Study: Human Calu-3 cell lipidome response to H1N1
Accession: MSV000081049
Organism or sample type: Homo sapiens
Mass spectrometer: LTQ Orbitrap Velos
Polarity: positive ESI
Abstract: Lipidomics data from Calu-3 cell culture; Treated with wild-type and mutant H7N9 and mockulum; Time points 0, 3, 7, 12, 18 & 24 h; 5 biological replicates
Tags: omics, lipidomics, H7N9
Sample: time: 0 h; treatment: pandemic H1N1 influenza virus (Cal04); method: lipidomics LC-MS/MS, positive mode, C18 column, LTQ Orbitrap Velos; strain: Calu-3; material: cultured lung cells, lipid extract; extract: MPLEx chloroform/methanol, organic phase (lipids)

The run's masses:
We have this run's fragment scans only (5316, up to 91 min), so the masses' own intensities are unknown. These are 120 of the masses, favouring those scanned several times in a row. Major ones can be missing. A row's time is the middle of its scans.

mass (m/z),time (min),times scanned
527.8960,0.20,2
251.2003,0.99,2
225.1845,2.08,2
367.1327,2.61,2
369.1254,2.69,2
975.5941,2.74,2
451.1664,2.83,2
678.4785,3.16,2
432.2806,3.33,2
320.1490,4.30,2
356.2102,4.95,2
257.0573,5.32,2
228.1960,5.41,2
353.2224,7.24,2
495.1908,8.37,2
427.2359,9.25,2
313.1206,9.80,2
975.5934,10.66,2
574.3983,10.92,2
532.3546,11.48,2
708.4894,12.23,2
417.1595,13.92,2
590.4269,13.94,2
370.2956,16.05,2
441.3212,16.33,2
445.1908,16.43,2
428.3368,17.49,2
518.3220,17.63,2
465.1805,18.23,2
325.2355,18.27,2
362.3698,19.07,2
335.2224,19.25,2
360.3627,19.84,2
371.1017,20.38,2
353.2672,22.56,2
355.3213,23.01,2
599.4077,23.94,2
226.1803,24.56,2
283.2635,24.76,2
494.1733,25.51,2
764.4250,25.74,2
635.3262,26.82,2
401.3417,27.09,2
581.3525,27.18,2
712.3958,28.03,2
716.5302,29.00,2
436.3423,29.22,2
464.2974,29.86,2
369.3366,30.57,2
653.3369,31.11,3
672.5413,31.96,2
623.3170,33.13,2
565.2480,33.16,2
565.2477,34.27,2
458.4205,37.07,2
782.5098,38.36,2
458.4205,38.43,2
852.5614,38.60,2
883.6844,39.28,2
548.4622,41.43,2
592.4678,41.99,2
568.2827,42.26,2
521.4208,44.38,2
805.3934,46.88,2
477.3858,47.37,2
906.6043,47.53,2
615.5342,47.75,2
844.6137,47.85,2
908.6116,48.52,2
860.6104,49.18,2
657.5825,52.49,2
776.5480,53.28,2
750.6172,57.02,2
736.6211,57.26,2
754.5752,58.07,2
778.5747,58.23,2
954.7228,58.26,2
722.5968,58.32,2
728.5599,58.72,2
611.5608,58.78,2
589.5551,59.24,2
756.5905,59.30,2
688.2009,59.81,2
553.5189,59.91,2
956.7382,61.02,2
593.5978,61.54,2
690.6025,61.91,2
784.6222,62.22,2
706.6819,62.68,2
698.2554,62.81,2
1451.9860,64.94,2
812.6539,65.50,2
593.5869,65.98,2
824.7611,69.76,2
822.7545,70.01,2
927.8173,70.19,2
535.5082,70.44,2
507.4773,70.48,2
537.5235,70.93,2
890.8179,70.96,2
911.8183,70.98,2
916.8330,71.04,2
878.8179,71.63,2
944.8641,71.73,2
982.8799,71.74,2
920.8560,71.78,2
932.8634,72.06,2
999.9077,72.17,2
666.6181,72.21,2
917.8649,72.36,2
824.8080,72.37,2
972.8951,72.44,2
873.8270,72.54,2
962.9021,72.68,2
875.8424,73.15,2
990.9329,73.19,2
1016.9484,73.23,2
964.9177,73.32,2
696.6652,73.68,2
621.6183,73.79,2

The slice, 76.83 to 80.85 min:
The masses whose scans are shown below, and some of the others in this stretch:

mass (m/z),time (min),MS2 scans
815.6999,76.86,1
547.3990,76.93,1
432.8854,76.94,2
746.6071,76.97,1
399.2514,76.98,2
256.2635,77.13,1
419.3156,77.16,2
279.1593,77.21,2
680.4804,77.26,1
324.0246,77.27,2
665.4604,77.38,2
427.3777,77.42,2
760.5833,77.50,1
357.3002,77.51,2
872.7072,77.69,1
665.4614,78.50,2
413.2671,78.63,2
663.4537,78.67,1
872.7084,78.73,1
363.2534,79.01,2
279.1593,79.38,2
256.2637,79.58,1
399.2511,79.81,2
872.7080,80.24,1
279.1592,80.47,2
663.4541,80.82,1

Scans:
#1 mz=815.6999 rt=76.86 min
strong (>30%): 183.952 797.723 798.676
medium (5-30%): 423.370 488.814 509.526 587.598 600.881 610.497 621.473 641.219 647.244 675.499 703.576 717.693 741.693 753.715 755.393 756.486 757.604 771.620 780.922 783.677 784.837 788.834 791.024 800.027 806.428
Ion formula probably C47H96N2O6P+. A better scan would help confirm this.

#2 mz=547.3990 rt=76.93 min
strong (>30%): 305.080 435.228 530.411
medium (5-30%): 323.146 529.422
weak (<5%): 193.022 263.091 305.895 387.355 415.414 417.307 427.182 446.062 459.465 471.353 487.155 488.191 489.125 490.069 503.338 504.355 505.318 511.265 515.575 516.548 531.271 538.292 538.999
Composition C33H55O6+; not identified further. A better scan would help confirm this. Some main peaks are unassigned, so the spectrum may be mixed.

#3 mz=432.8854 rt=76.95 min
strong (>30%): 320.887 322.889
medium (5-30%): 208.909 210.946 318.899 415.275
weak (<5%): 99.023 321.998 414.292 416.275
Likely inorganic or metal-containing ion. A better scan would help confirm this.

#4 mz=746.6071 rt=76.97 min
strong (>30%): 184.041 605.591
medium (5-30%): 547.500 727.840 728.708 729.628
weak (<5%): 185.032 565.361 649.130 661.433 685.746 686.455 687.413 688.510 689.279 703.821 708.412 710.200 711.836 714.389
Ion formula probably C42H85NO7P+. A better scan would help confirm this.

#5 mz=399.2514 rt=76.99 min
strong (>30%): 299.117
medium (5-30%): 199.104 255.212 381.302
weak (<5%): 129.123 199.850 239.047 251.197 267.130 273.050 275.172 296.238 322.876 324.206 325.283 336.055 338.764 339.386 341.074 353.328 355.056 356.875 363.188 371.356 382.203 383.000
Ion formula probably C18H40O7P+. A better scan would help confirm this. Some main peaks are unassigned, so the spectrum may be mixed.

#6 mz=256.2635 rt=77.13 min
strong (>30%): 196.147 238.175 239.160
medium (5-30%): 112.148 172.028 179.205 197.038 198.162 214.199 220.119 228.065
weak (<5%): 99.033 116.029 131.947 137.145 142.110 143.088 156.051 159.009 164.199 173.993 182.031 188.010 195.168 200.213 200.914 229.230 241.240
Ion formula probably C16H34NO+. Some main peaks are unassigned, so the spectrum may be mixed.

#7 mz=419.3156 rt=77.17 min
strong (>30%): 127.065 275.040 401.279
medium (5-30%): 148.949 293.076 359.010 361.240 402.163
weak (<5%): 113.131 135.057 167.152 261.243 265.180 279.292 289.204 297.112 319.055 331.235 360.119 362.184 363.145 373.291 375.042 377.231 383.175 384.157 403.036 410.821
Composition C26H43O4+; not identified further. A better scan would help confirm this. Some main peaks are unassigned, so the spectrum may be mixed.

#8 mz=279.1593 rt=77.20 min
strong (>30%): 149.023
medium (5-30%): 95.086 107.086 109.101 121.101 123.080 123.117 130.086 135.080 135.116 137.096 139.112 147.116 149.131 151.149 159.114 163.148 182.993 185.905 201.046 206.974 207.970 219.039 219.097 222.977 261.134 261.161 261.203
C16H23O4+; most likely C16H22O4 as [M+H]+. No structure assigned. Class: Benzene and substituted derivatives.
Peak formulas, by exact mass:
- 95.086: C7H11+
- 107.086: C8H11+
- 109.101: C8H13+
- 121.101: C9H13+
- 123.080: C8H11O+
- 123.117: C9H15+
- 135.080: C9H11O+
- 135.116: C10H15+
- 137.096: C9H13O+
- 139.112: C9H15O+
- 147.116: C11H15+
- 149.023: C8H5O3+
- 151.149: C11H19+
- 163.148: C12H19+
Chance of each structure for C16H22O4 [M+H]+:
- Dibutyl phthalate, CCCCOC(=O)c1ccccc1C(=O)OCCCC (0.07)
- Octyl hydrogen phthalate, CCCCCCCCOC(=O)c1ccccc1C(=O)O (0.04)
- not listed (0.89)

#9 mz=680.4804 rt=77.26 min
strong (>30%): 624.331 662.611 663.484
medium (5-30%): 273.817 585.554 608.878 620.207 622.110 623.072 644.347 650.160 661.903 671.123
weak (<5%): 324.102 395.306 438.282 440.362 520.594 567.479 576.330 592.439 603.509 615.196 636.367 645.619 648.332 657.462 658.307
Ion formula probably C42H67NO4P+. This ion alone may not settle the call.

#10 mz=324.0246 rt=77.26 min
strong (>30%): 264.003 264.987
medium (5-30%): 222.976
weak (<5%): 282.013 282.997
Precursor loses C2H4O2 to 264.003. Ranked ion formulas (unconfirmed): C8H16KNO8P+ 0.68. If right, neutral C8H16NO8P, [M+K]+. Assuming C8H16KNO8P+: assigned product ions: 264.987 C6H11KO7P+, 264.003 C6H12KNO6P+, 222.976 C4H9KO6P+. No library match.

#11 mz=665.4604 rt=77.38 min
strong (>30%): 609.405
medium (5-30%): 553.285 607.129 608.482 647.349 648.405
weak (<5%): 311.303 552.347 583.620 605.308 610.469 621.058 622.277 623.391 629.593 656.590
[M+H]+ of C42H63O4P; best candidate, uncertain: Tris(2,4-di-tert-butylphenyl)phosphate, CC(C)(C)c1ccc(OP(=O)(Oc2ccc(C(C)(C)C)cc2C(C)(C)C)Oc2ccc(C(C)(C)C)cc2C(C)(C)C)c(C(C)(C)C)c1. What was isolated is the M+2 isotope of that ion.

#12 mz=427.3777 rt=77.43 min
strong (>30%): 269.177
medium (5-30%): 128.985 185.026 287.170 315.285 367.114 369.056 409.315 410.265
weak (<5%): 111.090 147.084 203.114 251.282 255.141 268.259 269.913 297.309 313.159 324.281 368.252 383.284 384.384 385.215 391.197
Composition C26H51O4+; not identified further. A better scan would help confirm this. Some main peaks are unassigned, so the spectrum may be mixed.

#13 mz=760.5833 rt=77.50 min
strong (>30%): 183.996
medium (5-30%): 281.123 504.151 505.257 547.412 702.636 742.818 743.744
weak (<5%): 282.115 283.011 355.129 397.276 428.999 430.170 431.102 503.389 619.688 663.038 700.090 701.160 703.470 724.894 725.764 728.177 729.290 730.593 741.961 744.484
Ion formula probably C42H83NO8P+. A better scan would help confirm this.

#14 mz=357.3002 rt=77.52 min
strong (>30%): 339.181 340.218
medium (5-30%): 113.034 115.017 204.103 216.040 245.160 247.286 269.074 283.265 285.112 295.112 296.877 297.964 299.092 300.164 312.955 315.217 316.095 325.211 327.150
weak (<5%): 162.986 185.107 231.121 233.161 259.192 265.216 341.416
Composition C21H41O4+; not identified further. A better scan would help confirm this. Some main peaks are unassigned, so the spectrum may be mixed.

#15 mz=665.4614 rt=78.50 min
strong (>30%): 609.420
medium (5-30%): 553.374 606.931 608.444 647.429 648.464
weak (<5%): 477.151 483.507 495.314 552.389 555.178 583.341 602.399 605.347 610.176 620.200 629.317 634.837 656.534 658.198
Ion formula probably C42H64O4P+. What was isolated is the M+2 isotope of that ion.

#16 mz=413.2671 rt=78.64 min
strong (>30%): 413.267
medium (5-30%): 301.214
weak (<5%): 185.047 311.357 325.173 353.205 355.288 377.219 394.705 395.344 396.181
Ion formula probably C24H38NaO4+.
Peak formulas, by exact mass:
- 301.214: C18H30NaO2+
- 413.267: C24H38NaO4+ (precursor)

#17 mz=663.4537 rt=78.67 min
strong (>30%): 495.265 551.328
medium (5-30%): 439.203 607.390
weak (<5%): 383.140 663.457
Neutral formula C42H63O4P ([M+H]+); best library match Tris(2,4-di-tert-butylphenyl)phosphate, SMILES c1c(C(C)(C)C)ccc(OP(=O)(Oc2ccc(C(C)(C)C)cc2C(C)(C)C)Oc2ccc(C(C)(C)C)cc2C(C)(C)C)c1C(C)(C)C.
Peak formulas, by exact mass:
- 383.140: C22H24O4P+
- 439.203: C26H32O4P+
- 495.265: C30H40O4P+
- 551.328: C34H48O4P+
- 607.390: C38H56O4P+ (loss of C4H8)
- 663.457: C42H64O4P+ (precursor)

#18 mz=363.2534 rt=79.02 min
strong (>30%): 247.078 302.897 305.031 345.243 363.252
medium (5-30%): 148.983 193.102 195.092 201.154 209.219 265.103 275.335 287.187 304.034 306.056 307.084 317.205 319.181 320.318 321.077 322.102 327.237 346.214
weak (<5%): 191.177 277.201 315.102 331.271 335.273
Ion formula probably C22H35O4+. Some main peaks are unassigned, so the spectrum may be mixed.

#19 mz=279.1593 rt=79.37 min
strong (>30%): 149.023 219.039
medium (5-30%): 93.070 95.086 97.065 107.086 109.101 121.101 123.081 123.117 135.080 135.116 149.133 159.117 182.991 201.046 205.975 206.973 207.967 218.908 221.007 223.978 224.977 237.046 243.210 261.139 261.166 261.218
Composition C16H23O4+; not identified further. Class: Benzene and substituted derivatives.
Peak formulas, by exact mass:
- 93.070: C7H9+
- 95.086: C7H11+
- 97.065: C6H9O+
- 107.086: C8H11+
- 109.101: C8H13+
- 121.101: C9H13+
- 123.081: C8H11O+
- 123.117: C9H15+
- 135.080: C9H11O+
- 135.116: C10H15+
- 149.023: C8H5O3+
- 149.133: C11H17+
- 159.117: C12H15+

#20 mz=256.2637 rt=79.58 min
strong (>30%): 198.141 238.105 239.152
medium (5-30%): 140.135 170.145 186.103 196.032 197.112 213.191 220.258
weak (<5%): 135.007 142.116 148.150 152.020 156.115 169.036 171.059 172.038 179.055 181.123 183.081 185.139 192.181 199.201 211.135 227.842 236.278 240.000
Ion formula probably C16H34NO+. Some main peaks are unassigned, so the spectrum may be mixed.

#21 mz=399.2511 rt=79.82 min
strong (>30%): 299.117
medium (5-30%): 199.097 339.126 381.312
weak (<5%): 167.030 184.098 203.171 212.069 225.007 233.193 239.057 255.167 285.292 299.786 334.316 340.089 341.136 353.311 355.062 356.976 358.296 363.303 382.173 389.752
Ion formula probably C18H40O7P+. A better scan would help confirm this. Some main peaks are unassigned, so the spectrum may be mixed.

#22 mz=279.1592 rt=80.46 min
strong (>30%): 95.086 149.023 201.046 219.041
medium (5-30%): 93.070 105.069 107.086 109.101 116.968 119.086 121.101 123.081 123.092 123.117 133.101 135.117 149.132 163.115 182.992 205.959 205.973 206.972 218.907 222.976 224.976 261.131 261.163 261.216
Composition C16H23O4+; not identified further.
Peak formulas, by exact mass:
- 93.070: C7H9+
- 95.086: C7H11+
- 105.069: C8H9+
- 107.086: C8H11+
- 109.101: C8H13+
- 119.086: C9H11+
- 121.101: C9H13+
- 123.081: C8H11O+
- 123.117: C9H15+
- 133.101: C10H13+
- 135.117: C10H15+
- 149.023: C8H5O3+
- 149.132: C11H17+

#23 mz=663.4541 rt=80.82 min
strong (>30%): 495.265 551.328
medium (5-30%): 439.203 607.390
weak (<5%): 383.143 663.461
C42H63O4P, seen as [M+H]+. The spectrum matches Tris(2,4-di-tert-butylphenyl)phosphate, CC(C)(C)c1ccc(OP(=O)(Oc2ccc(C(C)(C)C)cc2C(C)(C)C)Oc2ccc(C(C)(C)C)cc2C(C)(C)C)c(C(C)(C)C)c1 (MSI level 2).
Peak formulas, by exact mass:
- 439.203: C26H32O4P+
- 495.265: C30H40O4P+
- 551.328: C34H48O4P+
- 607.390: C38H56O4P+ (loss of C4H8)
- 663.461: C42H64O4P+ (precursor)

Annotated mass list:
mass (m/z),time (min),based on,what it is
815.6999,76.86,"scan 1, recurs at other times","tentatively C47H96N2O6P+ (perhaps background, or a peak's tail)"
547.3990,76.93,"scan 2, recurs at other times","probably C33H55O6+ (the spectrum may be mixed) (perhaps background, or a peak's tail)"
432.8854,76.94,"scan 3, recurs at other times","probably an inorganic or metal-containing ion (perhaps background, or a peak's tail)"
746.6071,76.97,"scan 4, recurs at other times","tentatively C42H85NO7P+ (perhaps background, or a peak's tail)"
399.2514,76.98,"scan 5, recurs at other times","tentatively C18H40O7P+ (the spectrum may be mixed) (perhaps background, or a peak's tail)"
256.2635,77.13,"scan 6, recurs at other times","tentatively C16H34NO+ (the spectrum may be mixed) (perhaps background, or a peak's tail)"
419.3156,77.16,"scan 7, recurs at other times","probably C26H43O4+ (the spectrum may be mixed) (perhaps background, or a peak's tail)"
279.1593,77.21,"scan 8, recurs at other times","probably C16H22O4 [M+H]+ (perhaps background, or a peak's tail)"
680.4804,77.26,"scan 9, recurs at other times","tentatively C42H67NO4P+ (perhaps background, or a peak's tail)"
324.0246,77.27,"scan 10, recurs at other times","not assigned (perhaps background, or a peak's tail)"
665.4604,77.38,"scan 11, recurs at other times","perhaps an isotope peak of C42H64O4P+ (perhaps background, or a peak's tail)"
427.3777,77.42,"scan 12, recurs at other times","probably C26H51O4+ (the spectrum may be mixed) (perhaps background, or a peak's tail)"
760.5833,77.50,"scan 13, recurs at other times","tentatively C42H83NO8P+ (perhaps background, or a peak's tail)"
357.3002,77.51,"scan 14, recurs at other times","probably C21H41O4+ (the spectrum may be mixed) (perhaps background, or a peak's tail)"
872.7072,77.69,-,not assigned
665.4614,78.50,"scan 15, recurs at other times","perhaps an isotope peak of C42H64O4P+ (perhaps background, or a peak's tail)"
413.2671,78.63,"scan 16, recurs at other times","tentatively C24H38NaO4+ (perhaps background, or a peak's tail)"
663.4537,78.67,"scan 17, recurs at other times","putatively Tris(2,4-di-tert-butylphenyl)phosphate, C42H63O4P [M+H]+, usually a lab contaminant (perhaps background, or a peak's tail)"
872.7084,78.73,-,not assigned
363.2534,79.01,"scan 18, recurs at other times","tentatively C22H35O4+ (the spectrum may be mixed) (perhaps background, or a peak's tail)"
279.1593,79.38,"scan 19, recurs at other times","C16H23O4+ (perhaps background, or a peak's tail)"
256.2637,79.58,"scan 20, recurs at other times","tentatively C16H34NO+ (the spectrum may be mixed) (perhaps background, or a peak's tail)"
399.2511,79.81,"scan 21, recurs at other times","tentatively C18H40O7P+ (the spectrum may be mixed) (perhaps background, or a peak's tail)"
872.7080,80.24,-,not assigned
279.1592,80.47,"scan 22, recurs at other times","C16H23O4+ (perhaps background, or a peak's tail)"
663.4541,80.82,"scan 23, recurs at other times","putatively Tris(2,4-di-tert-butylphenyl)phosphate, C42H63O4P [M+H]+, usually a lab contaminant (perhaps background, or a peak's tail)"